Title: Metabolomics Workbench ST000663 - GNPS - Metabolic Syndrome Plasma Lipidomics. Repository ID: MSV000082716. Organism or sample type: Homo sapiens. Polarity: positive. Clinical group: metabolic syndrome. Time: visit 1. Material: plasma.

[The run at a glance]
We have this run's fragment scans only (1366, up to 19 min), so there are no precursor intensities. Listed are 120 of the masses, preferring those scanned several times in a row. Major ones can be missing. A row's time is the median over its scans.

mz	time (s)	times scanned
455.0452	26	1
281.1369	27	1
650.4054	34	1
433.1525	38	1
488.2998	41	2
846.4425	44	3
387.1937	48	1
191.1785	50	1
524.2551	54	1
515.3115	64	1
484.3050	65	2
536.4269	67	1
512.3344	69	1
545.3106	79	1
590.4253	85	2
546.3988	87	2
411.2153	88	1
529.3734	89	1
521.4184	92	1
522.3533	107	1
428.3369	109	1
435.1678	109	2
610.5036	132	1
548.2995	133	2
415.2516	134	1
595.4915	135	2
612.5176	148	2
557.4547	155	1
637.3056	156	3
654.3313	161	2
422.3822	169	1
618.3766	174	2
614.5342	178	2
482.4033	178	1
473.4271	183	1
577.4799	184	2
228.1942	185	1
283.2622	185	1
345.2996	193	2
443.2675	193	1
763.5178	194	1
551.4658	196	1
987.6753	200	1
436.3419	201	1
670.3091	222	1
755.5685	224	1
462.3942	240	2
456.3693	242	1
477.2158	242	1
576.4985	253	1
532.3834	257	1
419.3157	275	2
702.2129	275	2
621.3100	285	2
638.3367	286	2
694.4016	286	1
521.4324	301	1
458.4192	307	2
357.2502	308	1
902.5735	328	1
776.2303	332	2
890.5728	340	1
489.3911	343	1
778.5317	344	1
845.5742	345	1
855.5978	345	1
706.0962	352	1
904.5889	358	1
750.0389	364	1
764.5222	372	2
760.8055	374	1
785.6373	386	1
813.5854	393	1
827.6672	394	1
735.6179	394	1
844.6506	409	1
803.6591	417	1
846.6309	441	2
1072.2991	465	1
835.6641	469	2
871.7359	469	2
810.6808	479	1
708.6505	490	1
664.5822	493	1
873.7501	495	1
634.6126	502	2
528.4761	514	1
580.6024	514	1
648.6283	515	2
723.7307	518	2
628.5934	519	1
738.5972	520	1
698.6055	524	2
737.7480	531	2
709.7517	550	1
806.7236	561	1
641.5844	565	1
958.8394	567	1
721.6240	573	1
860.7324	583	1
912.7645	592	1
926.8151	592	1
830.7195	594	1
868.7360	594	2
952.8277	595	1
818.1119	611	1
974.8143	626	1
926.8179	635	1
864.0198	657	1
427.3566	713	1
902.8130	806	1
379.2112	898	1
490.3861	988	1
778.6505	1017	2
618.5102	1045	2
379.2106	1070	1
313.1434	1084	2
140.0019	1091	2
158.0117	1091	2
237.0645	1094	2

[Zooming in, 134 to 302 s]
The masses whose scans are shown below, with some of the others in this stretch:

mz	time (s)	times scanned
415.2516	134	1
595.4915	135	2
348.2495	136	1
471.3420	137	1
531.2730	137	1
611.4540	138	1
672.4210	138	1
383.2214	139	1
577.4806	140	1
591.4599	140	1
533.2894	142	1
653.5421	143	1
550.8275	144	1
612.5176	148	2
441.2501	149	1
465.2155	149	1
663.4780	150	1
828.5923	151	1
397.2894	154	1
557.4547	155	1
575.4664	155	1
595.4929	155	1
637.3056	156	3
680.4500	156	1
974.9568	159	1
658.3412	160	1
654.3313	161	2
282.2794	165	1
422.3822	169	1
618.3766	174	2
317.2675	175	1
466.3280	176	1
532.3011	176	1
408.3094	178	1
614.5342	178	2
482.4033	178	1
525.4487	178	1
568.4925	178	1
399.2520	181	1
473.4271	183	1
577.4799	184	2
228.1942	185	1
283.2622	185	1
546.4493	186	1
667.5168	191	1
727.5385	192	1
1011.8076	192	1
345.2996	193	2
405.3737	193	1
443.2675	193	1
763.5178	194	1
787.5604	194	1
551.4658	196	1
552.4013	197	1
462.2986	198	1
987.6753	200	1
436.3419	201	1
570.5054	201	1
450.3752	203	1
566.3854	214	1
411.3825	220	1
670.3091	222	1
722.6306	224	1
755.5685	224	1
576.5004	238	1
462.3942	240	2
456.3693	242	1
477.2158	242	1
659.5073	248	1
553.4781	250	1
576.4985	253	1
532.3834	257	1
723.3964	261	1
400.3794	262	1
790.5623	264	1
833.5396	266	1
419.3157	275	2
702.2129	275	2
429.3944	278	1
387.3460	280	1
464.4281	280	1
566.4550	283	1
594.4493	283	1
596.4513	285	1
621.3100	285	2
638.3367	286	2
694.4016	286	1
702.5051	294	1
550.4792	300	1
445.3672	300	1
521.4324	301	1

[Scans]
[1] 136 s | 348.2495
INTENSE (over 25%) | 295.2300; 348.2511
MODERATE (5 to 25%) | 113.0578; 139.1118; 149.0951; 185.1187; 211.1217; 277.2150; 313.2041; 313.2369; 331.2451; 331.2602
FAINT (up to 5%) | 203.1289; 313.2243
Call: Ion formula probably C19H35NNaO3+. This ion alone may not settle the call.

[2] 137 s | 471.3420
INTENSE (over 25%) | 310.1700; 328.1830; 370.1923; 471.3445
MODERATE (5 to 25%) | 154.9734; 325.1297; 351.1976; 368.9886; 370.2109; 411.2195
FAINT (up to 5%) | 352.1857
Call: Ion formula probably C28H48NaO4+. This ion alone may not settle the call. Much of the strong signal is not assigned to this ion.

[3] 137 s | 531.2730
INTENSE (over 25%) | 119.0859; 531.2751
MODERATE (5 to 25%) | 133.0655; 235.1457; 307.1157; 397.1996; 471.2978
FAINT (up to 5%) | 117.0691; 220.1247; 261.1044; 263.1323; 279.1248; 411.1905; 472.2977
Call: Ion formula probably C33H39O6+. This ion alone may not settle the call. (p = 0.88).
Peak formulas, by exact mass: m/z 531.2751 C33H39O6+ (precursor) | m/z 397.1996 C24H29O5+ loss of C9H10O | m/z 279.1248 C15H19O5+ | m/z 133.0655 C9H9O+ | m/z 119.0859 C9H11+ | m/z 117.0691 C9H9+

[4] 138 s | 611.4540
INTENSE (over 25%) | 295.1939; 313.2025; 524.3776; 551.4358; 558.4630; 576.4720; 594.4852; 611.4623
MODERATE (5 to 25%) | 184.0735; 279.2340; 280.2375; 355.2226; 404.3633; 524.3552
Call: Mass differences fit C2H4O2 to 551.4358.

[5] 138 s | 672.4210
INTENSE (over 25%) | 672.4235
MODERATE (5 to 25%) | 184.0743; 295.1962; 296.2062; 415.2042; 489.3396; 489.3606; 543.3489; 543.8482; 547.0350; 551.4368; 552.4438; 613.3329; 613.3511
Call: Ion formula probably C33H64NNaO9P+.

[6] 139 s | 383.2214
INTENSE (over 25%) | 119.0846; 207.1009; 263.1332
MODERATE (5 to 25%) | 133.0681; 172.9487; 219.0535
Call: Ion formula C24H31O4+; adduct and structure open. A better scan would help confirm this. (p = 0.92).
Peak formulas, by exact mass: m/z 207.1009 C12H15O3+ loss of C12H16O | m/z 119.0846 C9H11+

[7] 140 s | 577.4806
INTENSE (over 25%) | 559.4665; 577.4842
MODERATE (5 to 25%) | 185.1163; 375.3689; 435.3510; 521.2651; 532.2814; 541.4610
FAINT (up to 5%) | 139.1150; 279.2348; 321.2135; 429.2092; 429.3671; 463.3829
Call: Ion formula probably C36H65O5+. A better scan would help confirm this.

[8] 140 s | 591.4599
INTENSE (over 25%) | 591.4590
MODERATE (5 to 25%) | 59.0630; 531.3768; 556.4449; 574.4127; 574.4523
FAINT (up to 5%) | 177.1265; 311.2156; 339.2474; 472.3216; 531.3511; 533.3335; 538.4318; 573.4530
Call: Ion formula probably C34H64NaO6+. This ion alone may not settle the call.

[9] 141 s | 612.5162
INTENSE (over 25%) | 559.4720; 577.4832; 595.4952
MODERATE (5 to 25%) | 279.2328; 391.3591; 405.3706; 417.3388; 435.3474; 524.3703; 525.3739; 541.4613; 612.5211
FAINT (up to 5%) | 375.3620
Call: C36H70NO6+; most likely C36H66O6 as [M+NH4]+. No structure assigned. (p = 0.86).
Peak formulas, by exact mass: m/z 612.5211 C36H70NO6+ (precursor) | m/z 595.4952 C36H67O6+ loss of NH3 | m/z 577.4832 C36H65O5+ loss of H2O + NH3 | m/z 559.4720 C36H63O4+ loss of 2 H2O + NH3 | m/z 541.4613 C36H61O3+ | m/z 405.3706 C27H49O2+ | m/z 391.3591 C26H47O2+ | m/z 375.3620 C26H47O+ | m/z 279.2328 C18H31O2+

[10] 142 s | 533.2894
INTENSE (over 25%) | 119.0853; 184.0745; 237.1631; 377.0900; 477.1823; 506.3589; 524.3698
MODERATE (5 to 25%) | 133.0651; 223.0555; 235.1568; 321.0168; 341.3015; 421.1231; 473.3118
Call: Fragments with one fitting formula: 119.0853 C9H11+.

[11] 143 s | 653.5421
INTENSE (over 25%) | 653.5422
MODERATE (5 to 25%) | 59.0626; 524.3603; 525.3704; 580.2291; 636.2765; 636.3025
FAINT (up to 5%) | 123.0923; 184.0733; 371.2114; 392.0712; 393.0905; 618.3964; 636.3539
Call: Ion formula probably C38H73N2O6+. This ion alone may not settle the call.

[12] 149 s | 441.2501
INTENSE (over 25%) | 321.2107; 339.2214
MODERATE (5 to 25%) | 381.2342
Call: Tentative formulas, best first: C20H43O6P2+, score 0.12.

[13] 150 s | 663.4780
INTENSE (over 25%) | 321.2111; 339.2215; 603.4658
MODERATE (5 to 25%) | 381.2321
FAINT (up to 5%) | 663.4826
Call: Ion formula probably C37H68NaO8+. This ion alone may not settle the call. Much of the strong signal is not assigned to this ion.

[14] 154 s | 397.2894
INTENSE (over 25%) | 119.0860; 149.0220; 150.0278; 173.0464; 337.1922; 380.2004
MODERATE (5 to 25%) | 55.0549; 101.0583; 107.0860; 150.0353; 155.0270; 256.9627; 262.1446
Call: Fragments with one fitting formula: 119.0860 C9H11+, 107.0860 C8H11+, 55.0549 C4H7+.

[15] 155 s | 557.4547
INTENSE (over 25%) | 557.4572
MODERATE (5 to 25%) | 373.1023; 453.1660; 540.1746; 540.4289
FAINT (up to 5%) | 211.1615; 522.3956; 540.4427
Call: Ion formula probably C36H61O4+. A better scan would help confirm this.

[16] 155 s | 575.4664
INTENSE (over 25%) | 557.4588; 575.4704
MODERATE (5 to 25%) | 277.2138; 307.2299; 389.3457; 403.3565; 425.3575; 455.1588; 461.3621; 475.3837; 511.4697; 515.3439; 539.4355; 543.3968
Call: Ion formula probably C36H63O5+. A better scan would help confirm this.

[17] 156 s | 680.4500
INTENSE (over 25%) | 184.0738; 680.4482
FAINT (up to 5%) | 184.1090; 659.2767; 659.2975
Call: C34H67NO10P+; most likely C34H66NO10P as [M+H]+. No structure assigned. (p = 0.81).
Peak formulas, by exact mass: m/z 680.4482 C34H67NO10P+ (precursor) | m/z 184.1090 C6H19NO3P+ | m/z 184.0738 C5H15NO4P+

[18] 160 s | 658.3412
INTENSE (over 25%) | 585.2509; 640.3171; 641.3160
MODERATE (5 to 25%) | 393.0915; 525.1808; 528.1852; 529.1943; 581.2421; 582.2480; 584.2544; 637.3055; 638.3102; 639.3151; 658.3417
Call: Mass differences fit NH3 to 641.3160.

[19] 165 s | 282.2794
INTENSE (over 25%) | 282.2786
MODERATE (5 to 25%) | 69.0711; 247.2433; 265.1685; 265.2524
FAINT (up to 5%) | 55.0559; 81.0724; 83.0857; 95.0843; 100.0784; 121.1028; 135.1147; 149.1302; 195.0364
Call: C18H36NO+; most likely C18H35NO as [M+H]+. No structure assigned.

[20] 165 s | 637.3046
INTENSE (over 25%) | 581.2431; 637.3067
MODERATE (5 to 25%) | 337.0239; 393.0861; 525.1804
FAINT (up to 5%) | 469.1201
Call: Ion formula probably C33H51O8P2+. This ion alone may not settle the call. (p = 0.71).
Peak formulas, by exact mass: m/z 637.3067 C33H51O8P2+ (precursor) | m/z 581.2431 C29H43O8P2+ loss of C4H8 | m/z 525.1804 C25H35O8P2+ loss of C8H16 | m/z 469.1201 C21H27O8P2+ loss of C12H24 | m/z 393.0861 C15H23O8P2+ | m/z 337.0239 C11H15O8P2+

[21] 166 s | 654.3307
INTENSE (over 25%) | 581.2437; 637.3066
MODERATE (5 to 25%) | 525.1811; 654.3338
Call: Ion formula probably C33H54NO8P2+. (p = 0.51).
Possible structures for C33H50O8P2 [M+NH4]+ (probability): CC(C)(C)c1ccc(OP2(=O)OCC3(CO2)COP(=O)(Oc2ccc(C(C)(C)C)cc2C(C)(C)C)OC3)c(C(C)(C)C)c1 (38%) | something else (62%)
Peak formulas, by exact mass: m/z 654.3338 C33H54NO8P2+ (precursor) | m/z 637.3066 C33H51O8P2+ loss of NH3 | m/z 581.2437 C29H43O8P2+ loss of C4H11N | m/z 525.1811 C25H35O8P2+ loss of C8H19N

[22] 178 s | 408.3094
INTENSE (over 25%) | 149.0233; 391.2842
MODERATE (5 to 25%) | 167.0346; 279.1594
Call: C24H42NO4+; most likely C24H38O4 as [M+NH4]+. No structure assigned. (p = 0.87). Likely class: Benzene and substituted derivatives.
Peak formulas, by exact mass: m/z 391.2842 C24H39O4+ loss of NH3 | m/z 279.1594 C16H23O4+ loss of C8H19N | m/z 167.0346 C8H7O4+ | m/z 149.0233 C8H5O3+

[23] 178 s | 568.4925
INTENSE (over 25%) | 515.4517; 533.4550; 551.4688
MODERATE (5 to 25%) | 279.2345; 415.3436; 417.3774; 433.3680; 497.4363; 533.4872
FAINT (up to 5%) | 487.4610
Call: Ion formula C34H66NO5+; adduct and structure open. (p = 0.97).
Peak formulas, by exact mass: m/z 551.4688 C34H63O5+ loss of NH3 | m/z 533.4550 C34H61O4+ loss of H2O + NH3 | m/z 497.4363 C34H57O2+ | m/z 415.3436 C24H47O5+ loss of C10H19N

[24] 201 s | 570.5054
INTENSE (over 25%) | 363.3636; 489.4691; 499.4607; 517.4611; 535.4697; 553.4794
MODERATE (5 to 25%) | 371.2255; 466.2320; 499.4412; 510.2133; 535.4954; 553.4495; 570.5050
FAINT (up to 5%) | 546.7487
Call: Ion formula C34H68NO5+; adduct and structure open. (p = 0.94).
Peak formulas, by exact mass: m/z 570.5050 C34H68NO5+ (precursor) | m/z 553.4794 C34H65O5+ loss of NH3 | m/z 535.4697 C34H63O4+ loss of H2O + NH3 | m/z 517.4611 C34H61O3+ loss of 2 H2O + NH3 | m/z 489.4691 C33H61O2+ | m/z 363.3636 C25H47O+

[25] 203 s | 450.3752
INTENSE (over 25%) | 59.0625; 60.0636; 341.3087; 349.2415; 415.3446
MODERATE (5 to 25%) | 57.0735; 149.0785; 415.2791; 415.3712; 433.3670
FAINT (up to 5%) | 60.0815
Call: Ion formula probably C24H52NO6+. A better scan would help confirm this.

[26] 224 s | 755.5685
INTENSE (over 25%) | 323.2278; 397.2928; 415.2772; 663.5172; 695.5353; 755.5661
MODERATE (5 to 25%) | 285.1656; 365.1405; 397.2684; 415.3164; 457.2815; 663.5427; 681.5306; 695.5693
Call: Ion formula probably C42H80N2O7P+.

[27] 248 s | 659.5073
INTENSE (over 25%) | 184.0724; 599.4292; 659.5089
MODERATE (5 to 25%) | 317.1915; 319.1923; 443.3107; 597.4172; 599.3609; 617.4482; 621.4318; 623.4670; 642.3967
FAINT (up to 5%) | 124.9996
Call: SM 31:2;O2, C36H71N2O6P, [M+H]+; sphingomyelin by its class-specific fragments. Only the total of carbons and double bonds is known.
Peak formulas, by exact mass: m/z 659.5089 C36H72N2O6P+ (precursor) | m/z 599.4292 C33H62NO6P+• | m/z 317.1915 C23H25O+ | m/z 184.0724 C5H15NO4P+ | m/z 124.9996 C2H6O4P+

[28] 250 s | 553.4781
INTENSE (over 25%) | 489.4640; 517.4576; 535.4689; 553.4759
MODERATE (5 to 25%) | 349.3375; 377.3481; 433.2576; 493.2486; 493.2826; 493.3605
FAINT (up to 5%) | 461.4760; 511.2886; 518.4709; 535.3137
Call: Mass differences fit H2O to 535.4689, 2 H2O to 517.4576, CH2O2 + H2O to 489.4640.

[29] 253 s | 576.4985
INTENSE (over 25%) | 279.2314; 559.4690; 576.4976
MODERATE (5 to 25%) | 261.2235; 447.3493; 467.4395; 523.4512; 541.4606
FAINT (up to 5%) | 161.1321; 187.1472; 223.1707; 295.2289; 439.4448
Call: C36H66NO4+; most likely C36H62O4 as [M+NH4]+. No structure assigned. (p = 0.95).
Peak formulas, by exact mass: m/z 576.4976 C36H66NO4+ (precursor) | m/z 559.4690 C36H63O4+ loss of NH3 | m/z 541.4606 C36H61O3+ loss of H2O + NH3 | m/z 523.4512 C36H59O2+ loss of 2 H2O + NH3 | m/z 447.3493 C28H47O4+ loss of C8H19N | m/z 279.2314 C18H31O2+ | m/z 223.1707 C14H23O2+ | m/z 187.1472 C14H19+ | m/z 161.1321 C12H17+

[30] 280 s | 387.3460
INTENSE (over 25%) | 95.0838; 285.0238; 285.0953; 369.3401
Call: Ion formula probably C23H47O4+. A better scan would help confirm this.

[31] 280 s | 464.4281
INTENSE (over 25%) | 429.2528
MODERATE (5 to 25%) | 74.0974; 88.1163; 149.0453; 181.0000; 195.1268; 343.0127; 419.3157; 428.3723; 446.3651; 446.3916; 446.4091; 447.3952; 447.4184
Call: Ion formula C26H58NO5+; adduct and structure open. A better scan would help confirm this. Much of the strong signal is not assigned to this ion.

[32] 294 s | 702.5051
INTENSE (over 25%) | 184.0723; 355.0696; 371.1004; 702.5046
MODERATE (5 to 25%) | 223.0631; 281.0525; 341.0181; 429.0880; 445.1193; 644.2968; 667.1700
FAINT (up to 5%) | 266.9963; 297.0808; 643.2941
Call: Level 3: PC 30:2 | C38H72NO8P | [M+H]+.
Peak formulas, by exact mass: m/z 702.5046 C38H73NO8P+ (precursor) | m/z 223.0631 C14H9NO2+• | m/z 184.0723 C5H15NO4P+

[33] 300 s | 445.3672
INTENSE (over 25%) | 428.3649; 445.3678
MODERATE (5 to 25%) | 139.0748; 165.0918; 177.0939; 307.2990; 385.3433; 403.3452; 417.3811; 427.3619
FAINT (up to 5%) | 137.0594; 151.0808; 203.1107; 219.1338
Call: Ion formula C29H49O3+; adduct and structure open. (p = 0.97).
Peak formulas, by exact mass: m/z 445.3678 C29H49O3+ (precursor) | m/z 428.3649 C29H48O2+• | m/z 307.2990 C21H39O+ loss of C8H10O2 | m/z 165.0918 C10H13O2+ | m/z 139.0748 C8H11O2+ | m/z 137.0594 C8H9O2+

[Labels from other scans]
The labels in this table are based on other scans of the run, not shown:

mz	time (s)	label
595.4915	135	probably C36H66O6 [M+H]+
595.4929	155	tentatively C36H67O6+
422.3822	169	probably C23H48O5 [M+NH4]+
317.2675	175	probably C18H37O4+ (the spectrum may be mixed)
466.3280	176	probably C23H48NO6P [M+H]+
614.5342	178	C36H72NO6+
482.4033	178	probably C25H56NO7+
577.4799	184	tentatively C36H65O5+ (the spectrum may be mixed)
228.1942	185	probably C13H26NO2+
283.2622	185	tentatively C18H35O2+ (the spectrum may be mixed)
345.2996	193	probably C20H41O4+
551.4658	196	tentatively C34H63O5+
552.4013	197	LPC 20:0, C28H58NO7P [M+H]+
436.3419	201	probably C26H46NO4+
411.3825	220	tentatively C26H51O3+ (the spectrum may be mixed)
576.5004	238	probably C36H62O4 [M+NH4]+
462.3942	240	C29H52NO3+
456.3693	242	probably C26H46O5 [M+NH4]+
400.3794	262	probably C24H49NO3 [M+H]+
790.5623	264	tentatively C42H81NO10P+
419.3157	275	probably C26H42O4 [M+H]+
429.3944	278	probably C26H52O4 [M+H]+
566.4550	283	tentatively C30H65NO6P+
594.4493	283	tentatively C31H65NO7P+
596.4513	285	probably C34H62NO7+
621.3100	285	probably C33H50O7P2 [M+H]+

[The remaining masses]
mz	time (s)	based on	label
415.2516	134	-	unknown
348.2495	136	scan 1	tentatively C19H35NNaO3+
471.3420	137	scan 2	tentatively C28H48NaO4+ (the spectrum may be mixed)
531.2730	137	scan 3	tentatively C33H39O6+
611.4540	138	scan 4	unknown
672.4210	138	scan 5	tentatively C33H64NNaO9P+
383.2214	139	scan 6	probably C24H31O4+
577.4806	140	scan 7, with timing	probably [M+H-H2O]+ of the molecule that gives 595.4915 (C36H66O6)
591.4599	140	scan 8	tentatively C34H64NaO6+
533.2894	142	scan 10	unknown
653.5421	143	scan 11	tentatively C38H73N2O6+
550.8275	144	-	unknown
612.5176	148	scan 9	probably C36H66O6 [M+NH4]+
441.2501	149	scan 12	unknown
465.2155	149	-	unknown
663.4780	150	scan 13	tentatively C37H68NaO8+ (the spectrum may be mixed)
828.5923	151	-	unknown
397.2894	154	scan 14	unknown
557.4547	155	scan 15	tentatively C36H61O4+
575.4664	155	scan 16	tentatively C36H63O5+
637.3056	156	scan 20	tentatively C33H51O8P2+
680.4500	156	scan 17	probably C34H66NO10P [M+H]+
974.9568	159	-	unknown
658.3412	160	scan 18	unknown
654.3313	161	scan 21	tentatively C33H54NO8P2+
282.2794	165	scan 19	probably C18H35NO [M+H]+
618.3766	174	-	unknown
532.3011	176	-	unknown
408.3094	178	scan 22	probably C24H38O4 [M+NH4]+
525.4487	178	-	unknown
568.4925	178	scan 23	C34H66NO5+
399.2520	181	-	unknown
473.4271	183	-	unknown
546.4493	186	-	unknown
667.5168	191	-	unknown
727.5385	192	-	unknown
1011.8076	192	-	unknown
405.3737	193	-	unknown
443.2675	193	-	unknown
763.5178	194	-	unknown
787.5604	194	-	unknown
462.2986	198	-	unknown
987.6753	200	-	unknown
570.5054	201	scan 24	C34H68NO5+
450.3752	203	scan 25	tentatively C24H52NO6+
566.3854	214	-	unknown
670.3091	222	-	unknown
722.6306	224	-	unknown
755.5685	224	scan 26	tentatively C42H80N2O7P+
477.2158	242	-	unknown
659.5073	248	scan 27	SM 31:2;O2, C36H71N2O6P [M+H]+
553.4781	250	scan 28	unknown
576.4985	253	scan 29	probably C36H62O4 [M+NH4]+
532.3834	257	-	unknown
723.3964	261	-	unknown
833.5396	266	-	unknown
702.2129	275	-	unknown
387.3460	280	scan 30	tentatively C23H47O4+
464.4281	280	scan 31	probably C26H58NO5+ (the spectrum may be mixed)
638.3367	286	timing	probably [M+NH4]+ of the molecule that gives 621.3100 (C33H50O7P2)
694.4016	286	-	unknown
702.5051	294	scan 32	PC 30:2, C38H72NO8P [M+H]+
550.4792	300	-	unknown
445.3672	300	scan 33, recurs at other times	C29H49O3+ (perhaps background, or a peak's tail)
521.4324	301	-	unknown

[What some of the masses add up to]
- At 135 s, 2 masses probably come from one molecule, C36H66O6: 595.4915 [M+H]+ and 577.4806 [M+H-H2O]+.
- At 285 s, 2 masses probably come from one molecule, C33H50O7P2: 621.3100 [M+H]+ and 638.3367 [M+NH4]+.